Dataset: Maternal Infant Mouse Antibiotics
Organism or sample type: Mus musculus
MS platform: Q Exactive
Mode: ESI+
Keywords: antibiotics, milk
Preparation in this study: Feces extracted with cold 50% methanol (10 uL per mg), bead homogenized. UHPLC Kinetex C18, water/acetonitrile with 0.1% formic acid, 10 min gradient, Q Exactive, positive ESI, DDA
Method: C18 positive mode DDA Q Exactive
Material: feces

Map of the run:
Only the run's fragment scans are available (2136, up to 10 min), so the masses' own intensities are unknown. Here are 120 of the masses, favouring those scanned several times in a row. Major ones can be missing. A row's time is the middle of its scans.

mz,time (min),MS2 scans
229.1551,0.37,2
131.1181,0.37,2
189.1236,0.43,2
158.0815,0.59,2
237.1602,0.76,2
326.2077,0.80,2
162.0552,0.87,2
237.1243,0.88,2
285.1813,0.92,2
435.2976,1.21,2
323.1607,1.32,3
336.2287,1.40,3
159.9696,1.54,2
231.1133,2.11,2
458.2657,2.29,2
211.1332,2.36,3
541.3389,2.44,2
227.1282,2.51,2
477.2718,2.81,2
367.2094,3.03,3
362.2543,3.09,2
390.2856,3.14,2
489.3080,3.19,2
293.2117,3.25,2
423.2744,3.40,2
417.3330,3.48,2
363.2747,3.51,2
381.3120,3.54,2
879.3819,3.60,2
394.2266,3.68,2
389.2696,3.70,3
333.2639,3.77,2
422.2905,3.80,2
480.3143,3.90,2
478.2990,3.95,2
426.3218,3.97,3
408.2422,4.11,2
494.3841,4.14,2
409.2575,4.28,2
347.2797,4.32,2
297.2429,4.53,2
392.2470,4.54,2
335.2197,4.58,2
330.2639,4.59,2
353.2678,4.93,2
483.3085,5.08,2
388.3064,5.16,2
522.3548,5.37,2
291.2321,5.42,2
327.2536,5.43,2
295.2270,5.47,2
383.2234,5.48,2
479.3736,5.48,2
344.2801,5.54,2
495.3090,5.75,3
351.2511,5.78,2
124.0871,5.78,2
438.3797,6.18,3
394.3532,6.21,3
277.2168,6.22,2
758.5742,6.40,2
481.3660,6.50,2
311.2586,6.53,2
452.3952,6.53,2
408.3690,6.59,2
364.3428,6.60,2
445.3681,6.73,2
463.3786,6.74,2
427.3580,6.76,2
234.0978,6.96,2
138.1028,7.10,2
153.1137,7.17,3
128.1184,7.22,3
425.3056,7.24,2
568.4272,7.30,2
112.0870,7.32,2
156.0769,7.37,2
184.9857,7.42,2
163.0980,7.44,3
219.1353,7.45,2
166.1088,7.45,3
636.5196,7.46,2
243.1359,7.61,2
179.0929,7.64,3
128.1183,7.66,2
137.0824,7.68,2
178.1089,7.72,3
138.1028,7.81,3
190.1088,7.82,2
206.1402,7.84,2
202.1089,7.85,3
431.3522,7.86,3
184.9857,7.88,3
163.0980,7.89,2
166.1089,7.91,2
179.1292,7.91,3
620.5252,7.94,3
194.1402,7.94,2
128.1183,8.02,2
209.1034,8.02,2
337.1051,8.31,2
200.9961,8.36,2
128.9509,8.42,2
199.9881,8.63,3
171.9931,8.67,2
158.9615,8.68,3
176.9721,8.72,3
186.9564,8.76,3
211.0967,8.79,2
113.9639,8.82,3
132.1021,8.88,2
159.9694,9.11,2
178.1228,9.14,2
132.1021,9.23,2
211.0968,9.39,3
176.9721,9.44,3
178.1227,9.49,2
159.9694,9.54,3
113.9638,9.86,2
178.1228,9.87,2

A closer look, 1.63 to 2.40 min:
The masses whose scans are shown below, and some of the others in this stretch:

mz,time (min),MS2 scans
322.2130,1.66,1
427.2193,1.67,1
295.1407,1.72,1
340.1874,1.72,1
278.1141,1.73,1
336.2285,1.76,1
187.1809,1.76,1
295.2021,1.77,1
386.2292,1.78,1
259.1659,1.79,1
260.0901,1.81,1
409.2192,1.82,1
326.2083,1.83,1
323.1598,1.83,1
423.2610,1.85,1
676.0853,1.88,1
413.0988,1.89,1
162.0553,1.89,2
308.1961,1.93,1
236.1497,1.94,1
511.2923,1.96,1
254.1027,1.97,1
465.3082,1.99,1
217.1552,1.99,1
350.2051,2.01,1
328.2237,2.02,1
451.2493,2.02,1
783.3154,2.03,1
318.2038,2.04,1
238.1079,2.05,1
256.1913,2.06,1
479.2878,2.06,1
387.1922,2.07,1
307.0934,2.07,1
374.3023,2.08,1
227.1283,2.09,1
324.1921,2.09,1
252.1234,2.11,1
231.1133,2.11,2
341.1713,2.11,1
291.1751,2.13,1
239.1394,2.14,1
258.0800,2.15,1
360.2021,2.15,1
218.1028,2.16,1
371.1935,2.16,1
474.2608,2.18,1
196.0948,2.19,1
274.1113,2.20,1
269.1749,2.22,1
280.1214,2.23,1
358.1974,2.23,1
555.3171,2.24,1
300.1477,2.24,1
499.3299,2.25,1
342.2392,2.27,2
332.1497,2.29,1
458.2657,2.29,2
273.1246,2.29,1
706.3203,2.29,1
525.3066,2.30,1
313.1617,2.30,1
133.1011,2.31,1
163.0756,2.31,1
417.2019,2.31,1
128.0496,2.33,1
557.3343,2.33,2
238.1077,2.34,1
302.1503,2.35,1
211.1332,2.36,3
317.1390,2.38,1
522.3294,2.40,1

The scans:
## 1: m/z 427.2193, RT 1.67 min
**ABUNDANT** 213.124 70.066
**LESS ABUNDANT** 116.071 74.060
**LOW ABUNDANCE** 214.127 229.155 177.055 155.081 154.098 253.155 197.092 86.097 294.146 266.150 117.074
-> Likely formula C19H30N4O7 ([M+H]+, ion C19H31N4O7+). Likely class: Polypeptides.
Chance of each structure for C19H30N4O7 [M+H]+:
  CC(=O)NC(C)C(=O)NC(C(=O)N1CCCC1C(=O)N1CCCC1C(=O)O)C(C)O (in silico): 20%
  other: 80%
Peak assignments:
  70.066: C4H8N+
  74.060: C3H8NO+
  116.071: C5H10NO2+
  177.055: C10H9O3+
  213.124: C10H17N2O3+
  229.155: C11H21N2O3+ (C8H10N2O4 lost)

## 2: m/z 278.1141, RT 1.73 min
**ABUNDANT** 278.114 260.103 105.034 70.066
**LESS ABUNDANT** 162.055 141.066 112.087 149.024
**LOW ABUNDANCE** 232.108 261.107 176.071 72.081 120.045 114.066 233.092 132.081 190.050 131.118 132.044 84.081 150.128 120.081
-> Ion formula probably C13H16N3O4+.
Peak assignments:
  70.066: C4H8N+
  72.081: C4H10N+
  84.081: C5H10N+ (C8H6N2O4 lost)
  105.034: C7H5O+ (C6H11N3O3 lost)
  112.087: C5H10N3+ (C8H6O4 lost)
  114.066: C4H8N3O+ (C9H8O3 lost)
  120.045: C7H6NO+ (C6H10N2O3 lost)
  120.081: C8H10N+ (C5H6N2O4 lost)
  132.044: C8H6NO+ (C5H10N2O3 lost)
  132.081: C9H10N+ (C4H6N2O4 lost)
  141.066: C6H9N2O2+ (C7H7NO2 lost)
  149.024: C8H5O3+ (C5H11N3O lost)
  150.128: C10H16N+ (C3N2O4 lost)
  162.055: C9H8NO2+ (C4H8N2O2 lost)
  176.071: C10H10NO2+ (C3H6N2O2 lost)
  190.050: C10H8NO3+ (C3H8N2O lost)
  232.108: C12H14N3O2+ (CH2O2 lost)
  233.092: C12H13N2O3+ (CH3NO lost)
  260.103: C13H14N3O3+ (H2O lost)
  278.114: C13H16N3O4+ (precursor)

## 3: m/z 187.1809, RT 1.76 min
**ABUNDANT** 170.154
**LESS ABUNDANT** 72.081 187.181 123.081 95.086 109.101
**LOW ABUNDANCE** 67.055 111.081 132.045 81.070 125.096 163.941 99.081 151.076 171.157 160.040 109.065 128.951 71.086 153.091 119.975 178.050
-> Likely formula C10H22N2O ([M+H]+, ion C10H23N2O+).
Peak assignments:
  67.055: C5H7+
  71.086: C5H11+ (C5H12N2O lost)
  72.081: C4H10N+ (C6H13NO lost)
  81.070: C6H9+
  95.086: C7H11+
  99.081: C6H11O+ (C4H12N2 lost)
  109.101: C8H13+
  170.154: C10H20NO+ (NH3 lost)
  187.181: C10H23N2O+ (precursor)

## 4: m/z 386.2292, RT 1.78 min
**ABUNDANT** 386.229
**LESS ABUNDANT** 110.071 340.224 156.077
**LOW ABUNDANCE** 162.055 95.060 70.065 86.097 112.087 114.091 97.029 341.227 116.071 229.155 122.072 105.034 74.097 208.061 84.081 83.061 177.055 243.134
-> Ion formula probably C18H32N3O6+. Likely class: Carboxylic acids and derivatives.
Peak assignments:
  70.065: C4H8N+
  74.097: C4H12N+
  83.061: C4H7N2+
  84.081: C5H10N+
  86.097: C5H12N+
  95.060: C5H7N2+
  97.029: C5H5O2+
  105.034: C7H5O+
  110.071: C5H8N3+
  112.087: C5H10N3+
  114.091: C6H12NO+
  116.071: C5H10NO2+
  122.072: C6H8N3+
  156.077: C6H10N3O2+
  162.055: C9H8NO2+
  177.055: C10H9O3+
  208.061: C10H10NO4+
  229.155: C11H21N2O3+ (C7H11NO3 lost)
  243.134: C11H19N2O4+ (C7H13NO2 lost)
  340.224: C17H30N3O4+ (CH2O2 lost)
  386.229: C18H32N3O6+ (precursor)

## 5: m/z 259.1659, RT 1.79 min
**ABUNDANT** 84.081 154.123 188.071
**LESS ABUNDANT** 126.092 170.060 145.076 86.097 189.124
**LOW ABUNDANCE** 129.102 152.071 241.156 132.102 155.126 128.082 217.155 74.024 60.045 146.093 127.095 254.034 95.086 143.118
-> Likely formula C12H22N2O4 ([M+H]+, ion C12H23N2O4+).
Chance of each structure for C12H22N2O4 [M+H]+:
  CCCC(=O)NCCCCC(NC(C)=O)C(=O)O (in silico): 7%
  CCCC(=O)NC(CCCCNC(C)=O)C(=O)O (in silico): 5%
  other: 88%
Peak assignments:
  60.045: C2H6NO+ (C10H17NO3 lost)
  74.024: C2H4NO2+ (C10H19NO2 lost)
  84.081: C5H10N+ (C7H13NO4 lost)
  86.097: C5H12N+ (C7H11NO4 lost)
  95.086: C7H11+ (C5H12N2O4 lost)
  126.092: C7H12NO+ (C5H11NO3 lost)
  129.102: C6H13N2O+ (C6H10O3 lost)
  132.102: C6H14NO2+ (C6H9NO2 lost)
  143.118: C7H15N2O+ (C5H8O3 lost)
  145.076: C9H9N2+
  154.123: C9H16NO+ (C3H7NO3 lost)
  189.124: C8H17N2O3+ (C4H6O lost)
  217.155: C10H21N2O3+ (C2H2O lost)
  241.156: C12H21N2O3+ (H2O lost)

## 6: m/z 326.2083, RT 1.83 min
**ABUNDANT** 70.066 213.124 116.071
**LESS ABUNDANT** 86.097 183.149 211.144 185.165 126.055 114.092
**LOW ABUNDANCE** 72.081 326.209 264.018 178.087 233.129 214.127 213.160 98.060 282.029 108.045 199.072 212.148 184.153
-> [M+H]+ of C16H27N3O4; a weak lead is Ile-Pro-Pro, CCC(C)C(N)C(=O)N1CCCC1C(=O)N1CCCC1C(=O)O or something close to it. Likely class: Polypeptides.
Peak assignments:
  70.066: C4H8N+
  72.081: C4H10N+
  86.097: C5H12N+
  98.060: C5H8NO+
  108.045: C6H6NO+
  114.092: C6H12NO+
  116.071: C5H10NO2+
  126.055: C6H8NO2+
  178.087: C10H12NO2+ (C6H16N2O2 lost)
  183.149: C10H19N2O+ (C6H9NO3 lost)
  185.165: C10H21N2O+ (C6H7NO3 lost)
  199.072: C8H11N2O4+ (C8H17N lost)
  211.144: C11H19N2O2+ (C5H9NO2 lost)
  213.124: C10H17N2O3+ (C6H11NO lost)
  213.160: C11H21N2O2+ (C5H7NO2 lost)
  233.129: C13H17N2O2+
  326.209: C16H28N3O4+ (precursor)

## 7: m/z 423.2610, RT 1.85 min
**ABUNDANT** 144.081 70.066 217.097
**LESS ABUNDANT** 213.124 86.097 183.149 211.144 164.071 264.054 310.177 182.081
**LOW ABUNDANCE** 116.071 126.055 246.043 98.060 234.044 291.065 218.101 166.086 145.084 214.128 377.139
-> Likely formula C21H34N4O5 ([M+H]+, ion C21H35N4O5+). Likely class: Polypeptides.
Chance of each structure for C21H34N4O5 [M+H]+:
  CC(C)CC(N)C(=O)N1CCCC1C(=O)N1CCCC1C(=O)N1CCCC1C(=O)O (in silico): 8%
  CCC(C)C(N)C(=O)N1CCCC1C(=O)N1CCCC1C(=O)N1CCCC1C(=O)O (in silico): 6%
  other: 86%
Peak assignments:
  70.066: C4H8N+
  86.097: C5H12N+
  98.060: C5H8NO+
  116.071: C5H10NO2+
  126.055: C6H8NO2+
  144.081: C10H10N+
  164.071: C9H10NO2+
  166.086: C9H12NO2+
  182.081: C9H12NO3+
  183.149: C10H19N2O+
  211.144: C11H19N2O2+
  213.124: C10H17N2O3+
  217.097: C12H13N2O2+
  310.177: C15H24N3O4+ (C6H11NO lost)

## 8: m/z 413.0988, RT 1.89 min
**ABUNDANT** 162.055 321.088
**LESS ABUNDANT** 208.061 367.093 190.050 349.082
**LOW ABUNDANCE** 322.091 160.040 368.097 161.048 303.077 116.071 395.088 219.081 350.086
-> Ion formula probably C20H17N2O8+.
Peak assignments:
  160.040: C9H6NO2+
  162.055: C9H8NO2+
  190.050: C10H8NO3+
  208.061: C10H10NO4+
  303.077: C18H11N2O3+ (C2H6O5 lost)
  321.088: C18H13N2O4+ (C2H4O4 lost)
  349.082: C19H13N2O5+ (CH2O2 + H2O lost)
  367.093: C19H15N2O6+ (CH2O2 lost)

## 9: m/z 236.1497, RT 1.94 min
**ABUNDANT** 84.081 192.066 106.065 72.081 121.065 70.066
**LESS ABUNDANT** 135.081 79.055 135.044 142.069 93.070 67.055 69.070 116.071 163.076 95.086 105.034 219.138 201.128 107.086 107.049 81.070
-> Ion formula probably C10H22NO5+. Another ion of the same compound would help confirm this.
Peak assignments:
  67.055: C5H7+
  69.070: C5H9+ (C5H13NO5 lost)
  70.066: C4H8N+ (C6H14O5 lost)
  72.081: C4H10N+ (C6H12O5 lost)
  79.055: C6H7+
  81.070: C6H9+
  84.081: C5H10N+ (C5H12O5 lost)
  93.070: C7H9+
  95.086: C7H11+
  105.034: C7H5O+
  106.065: C7H8N+
  107.049: C7H7O+
  107.086: C8H11+
  116.071: C5H10NO2+ (C5H12O3 lost)
  121.065: C8H9O+
  135.081: C9H11O+

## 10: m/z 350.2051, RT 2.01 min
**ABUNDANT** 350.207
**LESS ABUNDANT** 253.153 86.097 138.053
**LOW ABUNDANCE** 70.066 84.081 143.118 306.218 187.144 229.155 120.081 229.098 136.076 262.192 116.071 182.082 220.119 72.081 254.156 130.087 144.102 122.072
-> Likely formula C16H29N3O4 ([M+Na]+, ion C16H29N3NaO4+).
Peak assignments:
  70.066: C4H8N+
  72.081: C4H10N+
  84.081: C5H10N+
  86.097: C5H12N+
  116.071: C5H10NO2+
  120.081: C8H10N+
  122.072: C6H8N3+
  130.087: C6H12NO2+
  136.076: C8H10NO+
  138.053: C5H9NNaO2+
  143.118: C7H15N2O+
  144.102: C7H14NO2+
  182.082: C9H12NO3+ (C7H17N2NaO lost)
  187.144: C9H19N2O2+ (C7H10NNaO2 lost)
  229.155: C11H21N2O3+ (C5H8NNaO lost)
  253.153: C11H22N2NaO3+ (C5H7NO lost)
  262.192: C15H24N3O+
  350.207: C16H29N3NaO4+ (precursor)

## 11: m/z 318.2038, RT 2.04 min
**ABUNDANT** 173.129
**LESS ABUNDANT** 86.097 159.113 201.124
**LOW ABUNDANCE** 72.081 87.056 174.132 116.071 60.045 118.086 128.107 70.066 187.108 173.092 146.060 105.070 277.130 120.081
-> Likely formula C14H27N3O5 ([M+H]+, ion C14H28N3O5+). Likely class: Carboxylic acids and derivatives.
Chance of each structure for C14H27N3O5 [M+H]+:
  Ser-Val-Ile, CCC(C)C(NC(=O)C(NC(=O)C(N)CO)C(C)C)C(=O)O: 20%
  Ser-Val-Leu, CC(C)CC(NC(=O)C(NC(=O)C(N)CO)C(C)C)C(=O)O: 15%
  Ser-Leu-Val, CC(C)CC(NC(=O)C(N)CO)C(=O)NC(C(=O)O)C(C)C: 7%
  other: 58%
Peak assignments:
  60.045: C2H6NO+
  72.081: C4H10N+
  86.097: C5H12N+
  87.056: C3H7N2O+
  116.071: C5H10NO2+
  118.086: C5H12NO2+
  128.107: C7H14NO+ (C7H14N2O4 lost)
  159.113: C7H15N2O2+ (C7H13NO3 lost)
  173.129: C8H17N2O2+ (C6H11NO3 lost)
  201.124: C9H17N2O3+ (C5H11NO2 lost)

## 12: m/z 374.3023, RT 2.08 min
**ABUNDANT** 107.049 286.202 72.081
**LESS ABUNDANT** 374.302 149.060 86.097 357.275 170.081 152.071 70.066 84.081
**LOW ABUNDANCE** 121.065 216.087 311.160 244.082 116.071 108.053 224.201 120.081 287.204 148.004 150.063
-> Ion formula probably C19H40N3O4+.
Peak assignments:
  70.066: C4H8N+
  72.081: C4H10N+
  84.081: C5H10N+
  86.097: C5H12N+
  107.049: C7H7O+
  116.071: C5H10NO2+
  120.081: C8H10N+
  121.065: C8H9O+
  149.060: C9H9O2+
  152.071: C8H10NO2+
  170.081: C8H12NO3+
  224.201: C14H26NO+ (C5H14N2O3 lost)
  286.202: C15H28NO4+ (C4H12N2 lost)
  357.275: C19H37N2O4+ (NH3 lost)
  374.302: C19H40N3O4+ (precursor)

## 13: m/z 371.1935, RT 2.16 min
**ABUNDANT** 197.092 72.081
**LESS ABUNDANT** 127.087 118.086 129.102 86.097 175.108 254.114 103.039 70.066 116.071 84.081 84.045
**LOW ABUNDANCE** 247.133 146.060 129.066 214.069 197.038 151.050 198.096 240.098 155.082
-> Ion formula probably C16H27N4O6+. A better scan would help confirm this.
Peak assignments:
  70.066: C4H8N+
  72.081: C4H10N+
  84.045: C4H6NO+
  84.081: C5H10N+
  86.097: C5H12N+
  103.039: C4H7O3+
  116.071: C5H10NO2+
  118.086: C5H12NO2+
  127.087: C6H11N2O+
  129.066: C5H9N2O2+
  129.102: C6H13N2O+
  146.060: C9H8NO+
  151.050: C7H7N2O2+
  155.082: C7H11N2O2+
  175.108: C7H15N2O3+ (C9H12N2O3 lost)
  197.092: C9H13N2O3+ (C7H14N2O3 lost)
  240.098: C10H14N3O4+ (C6H13NO2 lost)
  254.114: C11H16N3O4+ (C5H11NO2 lost)

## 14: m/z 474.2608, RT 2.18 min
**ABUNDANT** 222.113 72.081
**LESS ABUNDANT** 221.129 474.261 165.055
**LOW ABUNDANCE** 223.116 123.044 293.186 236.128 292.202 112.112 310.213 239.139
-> Likely Di-dihydrocaffeoyl spermidine, O=C(CCc1ccc(O)c(O)c1)NCCCCNCCCNC(=O)CCc1ccc(O)c(O)c1 (C25H35N3O6, [M+H]+). Likely class: Phenols.
Chance of each structure for C25H35N3O6 [M+H]+:
  Di-dihydrocaffeoyl spermidine, O=C(CCc1ccc(O)c(O)c1)NCCCCNCCCNC(=O)CCc1ccc(O)c(O)c1: 79%
  NCCCCN(CCCNC(=O)CCc1ccc(O)c(O)c1)C(=O)CCc1ccc(O)c(O)c1: 6%
  NCCCNCCCCN(C(=O)CCc1ccc(O)c(O)c1)C(=O)CCc1ccc(O)c(O)c1: 3%
  NCCCN(CCCCNC(=O)CCc1ccc(O)c(O)c1)C(=O)CCc1ccc(O)c(O)c1: 3%
  other: 9%
Peak assignments:
  72.081: C4H10N+
  112.112: C7H14N+
  123.044: C7H7O2+ (*Cc1ccc(O)c(O)c1)
  165.055: C9H9O3+ (*C(=O)CCc1ccc(O)c(O)c1)
  221.129: C12H17N2O2+
  222.113: C12H16NO3+ (*CCCNC(=O)CCc1ccc(O)c(O)c1)
  236.128: C13H18NO3+ (*CCCCNC(=O)CCc1ccc(O)c(O)c1)
  292.202: C16H26N3O2+ (C9H10O4 lost)
  293.186: C16H25N2O3+ (C9H11NO3 lost)
  310.213: C16H28N3O3+ (C9H8O3 lost)
  474.261: C25H36N3O6+ (precursor)

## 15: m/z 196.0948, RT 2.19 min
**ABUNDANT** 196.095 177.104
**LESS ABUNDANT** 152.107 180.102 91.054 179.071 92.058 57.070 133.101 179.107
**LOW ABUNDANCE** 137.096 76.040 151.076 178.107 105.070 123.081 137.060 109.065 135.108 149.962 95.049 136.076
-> The ion is C8H15NNaO3+. Another ion of the same compound would help confirm this.

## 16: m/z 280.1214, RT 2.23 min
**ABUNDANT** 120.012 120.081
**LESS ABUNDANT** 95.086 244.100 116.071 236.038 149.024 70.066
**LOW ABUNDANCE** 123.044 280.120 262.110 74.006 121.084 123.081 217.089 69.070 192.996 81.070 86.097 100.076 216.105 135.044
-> Likely formula C11H21NO5S ([M+H]+, ion C11H22NO5S+). A better scan would help confirm this.
Chance of each structure for C11H21NO5S [M+H]+:
  CCCCCC(O)C(SCC(N)C(=O)O)C(=O)O (in silico): 14%
  other: 86%
Peak assignments:
  69.070: C5H9+
  70.066: C4H8N+
  74.006: C2H4NS+
  81.070: C6H9+ (C5H13NO5S lost)
  86.097: C5H12N+ (C6H10O5S lost)
  95.086: C7H11+ (C4H11NO5S lost)
  100.076: C5H10NO+ (C6H12O4S lost)
  116.071: C5H10NO2+ (C6H12O3S lost)
  120.012: C3H6NO2S+ (C8H16O3 lost)
  120.081: C8H10N+
  123.044: C7H7O2+
  123.081: C8H11O+
  135.044: C8H7O2+
  149.024: C8H5O3+
  216.105: C10H18NO2S+ (CH2O2 + H2O lost)
  217.089: C10H17O3S+ (CH5NO2 lost)
  244.100: C11H18NO3S+ (2 H2O lost)
  262.110: C11H20NO4S+ (H2O lost)
  280.120: C11H22NO5S+ (precursor)

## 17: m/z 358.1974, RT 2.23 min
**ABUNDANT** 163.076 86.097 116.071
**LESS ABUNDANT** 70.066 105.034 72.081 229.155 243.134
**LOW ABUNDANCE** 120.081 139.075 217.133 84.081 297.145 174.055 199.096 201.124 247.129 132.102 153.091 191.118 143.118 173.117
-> [M+H]+ of C16H27N3O6; a weak lead is Ile-Glu-Pro, CCC(C)C(N)C(=O)NC(CCC(=O)O)C(=O)N1CCCC1C(=O)O or something close to it. Likely class: Carboxylic acids and derivatives.
Peak assignments:
  70.066: C4H8N+
  72.081: C4H10N+
  84.081: C5H10N+
  86.097: C5H12N+
  105.034: C7H5O+
  116.071: C5H10NO2+
  120.081: C8H10N+
  132.102: C6H14NO2+
  139.075: C8H11O2+
  143.118: C7H15N2O+
  153.091: C9H13O2+
  163.076: C10H11O2+ (C6H17N3O4 lost)
  173.117: C9H17O3+ (C7H11N3O3 lost)
  174.055: C10H8NO2+
  191.118: C11H15N2O+ (C5H13NO5 lost)
  199.096: C10H15O4+ (C6H13N3O2 lost)
  201.124: C9H17N2O3+ (C7H11NO3 lost)
  217.133: C13H17N2O+
  229.155: C11H21N2O3+ (C5H7NO3 lost)
  243.134: C11H19N2O4+ (C5H9NO2 lost)
  247.129: C10H19N2O5+ (C6H9NO lost)
  297.145: C14H21N2O5+ (C2H7NO lost)

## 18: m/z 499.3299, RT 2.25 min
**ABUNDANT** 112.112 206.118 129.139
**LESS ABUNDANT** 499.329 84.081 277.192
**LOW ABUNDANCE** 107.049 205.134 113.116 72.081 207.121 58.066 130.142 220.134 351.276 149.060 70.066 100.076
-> [M+H]+ of C28H42N4O4; a weak lead is O=C(CCc1ccccc1O)NCCCNCCCCNCCCNC(=O)CCc1ccccc1O or something close to it. Likely class: Phenols.
Chance of each structure for C28H42N4O4 [M+H]+:
  O=C(CCc1ccccc1O)NCCCNCCCCNCCCNC(=O)CCc1ccccc1O: 17%
  NCCCNCCCCN(CCCNC(=O)CCc1ccc(O)cc1)C(=O)CCc1ccc(O)cc1 (in silico): 7%
  O=C(CCc1ccc(O)cc1)NCCCNCCCCNCCCNC(=O)CCc1ccc(O)cc1: 4%
  other: 72%
Peak assignments:
  58.066: C3H8N+
  72.081: C4H10N+
  84.081: C5H10N+
  107.049: C7H7O+
  112.112: C7H14N+
  129.139: C7H17N2+
  205.134: C12H17N2O+
  206.118: C12H16NO2+
  220.134: C13H18NO2+
  277.192: C16H25N2O2+
  351.276: C19H35N4O2+ (C9H8O2 lost)
  499.329: C28H43N4O4+ (precursor)

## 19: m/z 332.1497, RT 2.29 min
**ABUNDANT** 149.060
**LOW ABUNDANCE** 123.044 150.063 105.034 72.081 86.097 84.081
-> Likely Diethylene glycol dibenzoate, O=C(OCCOCCOC(=O)c1ccccc1)c1ccccc1 or a close isomer (C18H18O5, [M+NH4]+). Likely class: Benzene and substituted derivatives.
Chance of each structure for C18H18O5 [M+NH4]+:
  Diethylene glycol dibenzoate, O=C(OCCOCCOC(=O)c1ccccc1)c1ccccc1: 47%
  other: 53%
Peak assignments:
  105.034: C7H5O+
  123.044: C7H7O2+
  149.060: C9H9O2+ (C9H13NO3 lost)

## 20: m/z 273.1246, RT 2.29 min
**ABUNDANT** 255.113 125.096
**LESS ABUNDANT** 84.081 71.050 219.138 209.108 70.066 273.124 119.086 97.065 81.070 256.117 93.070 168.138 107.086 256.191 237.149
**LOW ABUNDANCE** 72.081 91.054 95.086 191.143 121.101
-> Likely formula C15H16N2O3 ([M+H]+, ion C15H17N2O3+).
Peak assignments:
  70.066: C4H8N+
  71.050: C4H7O+
  72.081: C4H10N+
  81.070: C6H9+ (C9H8N2O3 lost)
  84.081: C5H10N+ (C10H7NO3 lost)
  91.054: C7H7+ (C8H10N2O3 lost)
  93.070: C7H9+ (C8H8N2O3 lost)
  95.086: C7H11+ (C8H6N2O3 lost)
  97.065: C6H9O+ (C9H8N2O2 lost)
  107.086: C8H11+ (C7H6N2O3 lost)
  119.086: C9H11+ (C6H6N2O3 lost)
  125.096: C8H13O+ (C7H4N2O2 lost)
  209.108: C14H13N2+ (CH2O2 + H2O lost)
  255.113: C15H15N2O2+ (H2O lost)
  273.124: C15H17N2O3+ (precursor)

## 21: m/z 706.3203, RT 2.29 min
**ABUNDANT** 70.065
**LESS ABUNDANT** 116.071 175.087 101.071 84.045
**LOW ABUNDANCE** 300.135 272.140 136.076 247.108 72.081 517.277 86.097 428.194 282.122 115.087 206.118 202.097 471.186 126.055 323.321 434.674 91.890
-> Likely formula C35H43N7O9 ([M+H]+, ion C35H44N7O9+). Likely class: Polypeptides.
Chance of each structure for C35H43N7O9 [M+H]+:
  NC(=O)CCC(NC(=O)C(Cc1c[nH]c2ccc(O)cc12)NC(=O)C1CCCN1)C(=O)NC(Cc1ccc(O)cc1)C(=O)N1CCCC1C(=O)O (in silico): 23%
  other: 77%
Peak assignments:
  70.065: C4H8N+
  72.081: C4H10N+
  84.045: C4H6NO+
  86.097: C5H12N+
  101.071: C4H9N2O+
  115.087: C5H11N2O+
  116.071: C5H10NO2+
  126.055: C6H8NO2+
  136.076: C8H10NO+
  175.087: C10H11N2O+
  202.097: C11H12N3O+
  206.118: C12H16NO2+
  247.108: C13H15N2O3+
  272.140: C15H18N3O2+
  300.135: C16H18N3O3+
  428.194: C21H26N5O5+
  517.277: C25H37N6O6+ (C10H7NO3 lost)

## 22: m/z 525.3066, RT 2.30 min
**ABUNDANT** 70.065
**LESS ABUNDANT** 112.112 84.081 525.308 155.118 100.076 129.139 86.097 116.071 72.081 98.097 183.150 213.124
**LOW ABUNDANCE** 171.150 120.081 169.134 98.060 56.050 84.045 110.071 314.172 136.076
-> Likely formula C29H40N4O5 ([M+H]+, ion C29H41N4O5+). A better scan would help confirm this.
Chance of each structure for C29H40N4O5 [M+H]+:
  COc1cc(C=CC(=O)N(CCCNCCCCNCCCN)C(=O)C=Cc2ccc(O)cc2)ccc1O: 12%
  COc1cc(C=CC(=O)N2CCCCNCCCNC(c3ccc(O)cc3)CC(=O)NCCC2)ccc1O (in silico): 6%
  other: 82%
Peak assignments:
  56.050: C3H6N+
  70.065: C4H8N+
  72.081: C4H10N+
  84.045: C4H6NO+
  84.081: C5H10N+
  86.097: C5H12N+
  98.060: C5H8NO+
  98.097: C6H12N+
  100.076: C5H10NO+
  110.071: C5H8N3+
  112.112: C7H14N+
  116.071: C5H10NO2+
  120.081: C8H10N+
  129.139: C7H17N2+
  136.076: C8H10NO+
  155.118: C8H15N2O+
  169.134: C9H17N2O+
  171.150: C9H19N2O+
  183.150: C10H19N2O+
  213.124: C10H17N2O3+
  314.172: C14H24N3O5+
  525.308: C29H41N4O5+ (precursor)

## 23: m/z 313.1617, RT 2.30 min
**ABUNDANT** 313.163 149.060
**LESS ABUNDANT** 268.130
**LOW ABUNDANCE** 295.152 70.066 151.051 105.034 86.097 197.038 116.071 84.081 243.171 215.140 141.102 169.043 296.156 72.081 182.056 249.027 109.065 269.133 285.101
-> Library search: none. Tentative formulas, best first: C12H21N6O4+ 0.59. Top candidate: [M+H]+ of C12H20N6O4. Under C12H21N6O4+: assigned ions: 295.152 C12H19N6O3+, 215.140 C10H19N2O3+, 182.056 C7H8N3O3+, 151.051 C7H7N2O2+, 141.102 C7H13N2O+, 116.071 C5H10NO2+, 105.034 C7H5O+, 86.097 C5H12N+, 84.081 C5H10N+, 72.081 C4H10N+, 70.066 C4H8N+. Neutral losses: H2O to 295.152.

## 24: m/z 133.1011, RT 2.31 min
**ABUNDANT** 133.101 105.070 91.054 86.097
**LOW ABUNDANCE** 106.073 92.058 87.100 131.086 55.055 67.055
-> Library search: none. No confident formula. Neutral losses: C2H4 to 105.070, C3H6 to 91.054. Low-mass fragments fit 131.086 C10H11+, 105.070 C8H9+, 91.054 C7H7+, 55.055 C4H7+. Commonly read as 91.054 (benzyl or tropylium), though other structures fit.

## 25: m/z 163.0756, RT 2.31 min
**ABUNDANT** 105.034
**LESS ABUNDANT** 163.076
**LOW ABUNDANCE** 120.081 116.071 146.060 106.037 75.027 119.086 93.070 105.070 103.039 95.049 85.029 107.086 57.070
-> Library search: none. Tentative formulas, best first: C10H11O2+ 0.74. Under C10H11O2+: peaks explained: 119.086 C9H11+, 105.070 C8H9+, 105.034 C7H5O+, 93.070 C7H9+.

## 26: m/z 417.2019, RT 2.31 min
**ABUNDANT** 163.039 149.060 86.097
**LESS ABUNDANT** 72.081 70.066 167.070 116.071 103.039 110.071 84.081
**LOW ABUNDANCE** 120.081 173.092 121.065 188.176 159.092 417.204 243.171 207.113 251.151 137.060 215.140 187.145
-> Ion formula probably C22H29N2O6+. A better scan would help confirm this.
Chance of each structure for C22H28N2O6 [M+H]+:
  O=C(CCc1ccc(O)c(O)c1)NCCCCNC(=O)CCc1ccc(O)c(O)c1 (in silico): 12%
  O=C(CCc1ccc(O)cc1O)NCCCCNC(=O)CCc1ccc(O)cc1O: 3%
  other: 85%
Peak assignments:
  70.066: C4H8N+
  72.081: C4H10N+
  84.081: C5H10N+
  86.097: C5H12N+
  103.039: C4H7O3+
  116.071: C5H10NO2+
  120.081: C8H10N+
  121.065: C8H9O+
  137.060: C8H9O2+
  149.060: C9H9O2+
  159.092: C10H11N2+
  163.039: C9H7O3+
  167.070: C9H11O3+
  173.092: C7H13N2O3+
  187.145: C9H19N2O2+
  207.113: C11H15N2O2+
  215.140: C10H19N2O3+
  243.171: C12H23N2O3+ (C10H6O3 lost)
  417.204: C22H29N2O6+ (precursor)

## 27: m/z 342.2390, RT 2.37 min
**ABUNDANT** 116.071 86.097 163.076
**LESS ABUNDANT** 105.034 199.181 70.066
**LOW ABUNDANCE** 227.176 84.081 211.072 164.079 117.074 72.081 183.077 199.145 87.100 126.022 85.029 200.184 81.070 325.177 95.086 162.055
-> [M+H]+ of C17H31N3O4; a weak lead is Ile-Ile-Pro, CCC(C)C(N)C(=O)NC(C(=O)N1CCCC1C(=O)O)C(C)CC or something close to it.
Chance of each structure for C17H31N3O4 [M+H]+:
  Ile-Ile-Pro, CCC(C)C(N)C(=O)NC(C(=O)N1CCCC1C(=O)O)C(C)CC: 6%
  Ile-Leu-Pro, CCC(C)C(N)C(=O)NC(CC(C)C)C(=O)N1CCCC1C(=O)O: 4%
  other: 90%
Peak assignments:
  70.066: C4H8N+
  72.081: C4H10N+
  84.081: C5H10N+
  85.029: C4H5O2+
  86.097: C5H12N+
  105.034: C7H5O+
  116.071: C5H10NO2+
  163.076: C10H11O2+
  183.077: C8H11N2O3+ (C9H21NO lost)
  199.145: C10H19N2O2+ (C7H13NO2 lost)
  199.181: C11H23N2O+ (C6H9NO3 lost)
  227.176: C12H23N2O2+ (C5H9NO2 lost)

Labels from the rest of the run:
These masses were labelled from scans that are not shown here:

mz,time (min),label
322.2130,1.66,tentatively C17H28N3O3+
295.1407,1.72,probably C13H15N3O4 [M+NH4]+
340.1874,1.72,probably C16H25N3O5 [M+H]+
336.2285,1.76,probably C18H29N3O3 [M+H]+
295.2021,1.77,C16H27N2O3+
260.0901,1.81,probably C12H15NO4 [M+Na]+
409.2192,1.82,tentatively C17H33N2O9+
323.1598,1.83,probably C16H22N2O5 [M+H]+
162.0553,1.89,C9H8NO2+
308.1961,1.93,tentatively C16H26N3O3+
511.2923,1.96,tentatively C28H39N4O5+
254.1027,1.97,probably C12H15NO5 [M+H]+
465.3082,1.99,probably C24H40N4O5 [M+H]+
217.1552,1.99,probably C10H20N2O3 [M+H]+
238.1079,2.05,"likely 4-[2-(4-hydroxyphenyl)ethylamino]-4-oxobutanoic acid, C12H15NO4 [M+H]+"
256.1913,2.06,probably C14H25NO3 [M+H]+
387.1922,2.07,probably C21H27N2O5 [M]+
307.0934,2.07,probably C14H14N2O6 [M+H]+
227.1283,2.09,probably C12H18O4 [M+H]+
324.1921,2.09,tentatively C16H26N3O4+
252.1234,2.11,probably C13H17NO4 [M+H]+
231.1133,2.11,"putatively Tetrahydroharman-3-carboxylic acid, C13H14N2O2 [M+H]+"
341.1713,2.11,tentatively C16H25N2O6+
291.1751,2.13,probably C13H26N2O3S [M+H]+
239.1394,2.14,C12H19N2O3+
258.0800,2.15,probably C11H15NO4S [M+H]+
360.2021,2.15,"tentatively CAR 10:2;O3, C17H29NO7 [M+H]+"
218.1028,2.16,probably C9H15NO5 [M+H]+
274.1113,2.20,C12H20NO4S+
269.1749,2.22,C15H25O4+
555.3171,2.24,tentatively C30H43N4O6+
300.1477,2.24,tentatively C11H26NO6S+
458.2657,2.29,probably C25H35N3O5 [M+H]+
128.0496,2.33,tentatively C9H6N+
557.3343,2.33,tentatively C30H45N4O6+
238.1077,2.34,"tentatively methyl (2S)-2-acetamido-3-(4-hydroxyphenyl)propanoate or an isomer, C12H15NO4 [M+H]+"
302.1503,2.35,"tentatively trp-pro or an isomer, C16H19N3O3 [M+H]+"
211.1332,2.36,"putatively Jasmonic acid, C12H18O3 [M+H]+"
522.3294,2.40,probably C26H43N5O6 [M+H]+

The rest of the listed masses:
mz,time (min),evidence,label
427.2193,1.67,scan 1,probably C19H30N4O7 [M+H]+
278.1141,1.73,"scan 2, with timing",probably [M+H]+ of the molecule that gives 295.1407 (C13H15N3O4)
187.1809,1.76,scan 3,probably C10H22N2O [M+H]+
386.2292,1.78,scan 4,tentatively C18H32N3O6+
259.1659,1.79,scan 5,probably C12H22N2O4 [M+H]+
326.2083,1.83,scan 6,"tentatively Ile-Pro-Pro or an isomer, C16H27N3O4 [M+H]+"
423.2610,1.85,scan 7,probably C21H34N4O5 [M+H]+
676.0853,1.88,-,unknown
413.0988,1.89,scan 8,tentatively C20H17N2O8+
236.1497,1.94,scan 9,tentatively C10H22NO5+
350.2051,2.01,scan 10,probably C16H29N3O4 [M+Na]+
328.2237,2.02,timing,probably [M+H]+ of the molecule that gives 350.2051 (C16H29N3O4)
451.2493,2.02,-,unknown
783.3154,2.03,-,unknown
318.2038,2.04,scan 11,probably C14H27N3O5 [M+H]+
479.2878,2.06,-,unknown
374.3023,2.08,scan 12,tentatively C19H40N3O4+
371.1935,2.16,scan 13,tentatively C16H27N4O6+
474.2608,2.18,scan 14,"likely Di-dihydrocaffeoyl spermidine, C25H35N3O6 [M+H]+"
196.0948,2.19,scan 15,probably C8H15NNaO3+
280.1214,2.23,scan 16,probably C11H21NO5S [M+H]+
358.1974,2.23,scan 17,"tentatively Ile-Glu-Pro or an isomer, C16H27N3O6 [M+H]+"
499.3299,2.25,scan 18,"tentatively O=C(CCc1ccccc1O)NCCCNCCCCNCCCNC(=O)CCc1ccccc1O or an isomer, C28H42N4O4 [M+H]+"
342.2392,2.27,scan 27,"tentatively Ile-Ile-Pro or an isomer, C17H31N3O4 [M+H]+"
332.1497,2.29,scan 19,"likely Diethylene glycol dibenzoate or an isomer, C18H18O5 [M+NH4]+, usually a lab contaminant"
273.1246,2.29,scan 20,probably C15H16N2O3 [M+H]+
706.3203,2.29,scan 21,probably C35H43N7O9 [M+H]+
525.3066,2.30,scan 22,probably C29H40N4O5 [M+H]+
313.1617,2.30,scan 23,unknown
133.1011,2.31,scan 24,unknown
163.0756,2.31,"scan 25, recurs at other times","unknown (perhaps background, or a peak's tail)"
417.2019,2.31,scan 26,tentatively C22H29N2O6+
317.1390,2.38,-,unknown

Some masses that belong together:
- At 1.72 min, 2 masses probably come from one molecule, C13H15N3O4: 295.1407 [M+NH4]+ and 278.1141 [M+H]+.
- At 2.01 min, 2 masses probably come from one molecule, C16H29N3O4: 350.2051 [M+Na]+ and 328.2237 [M+H]+.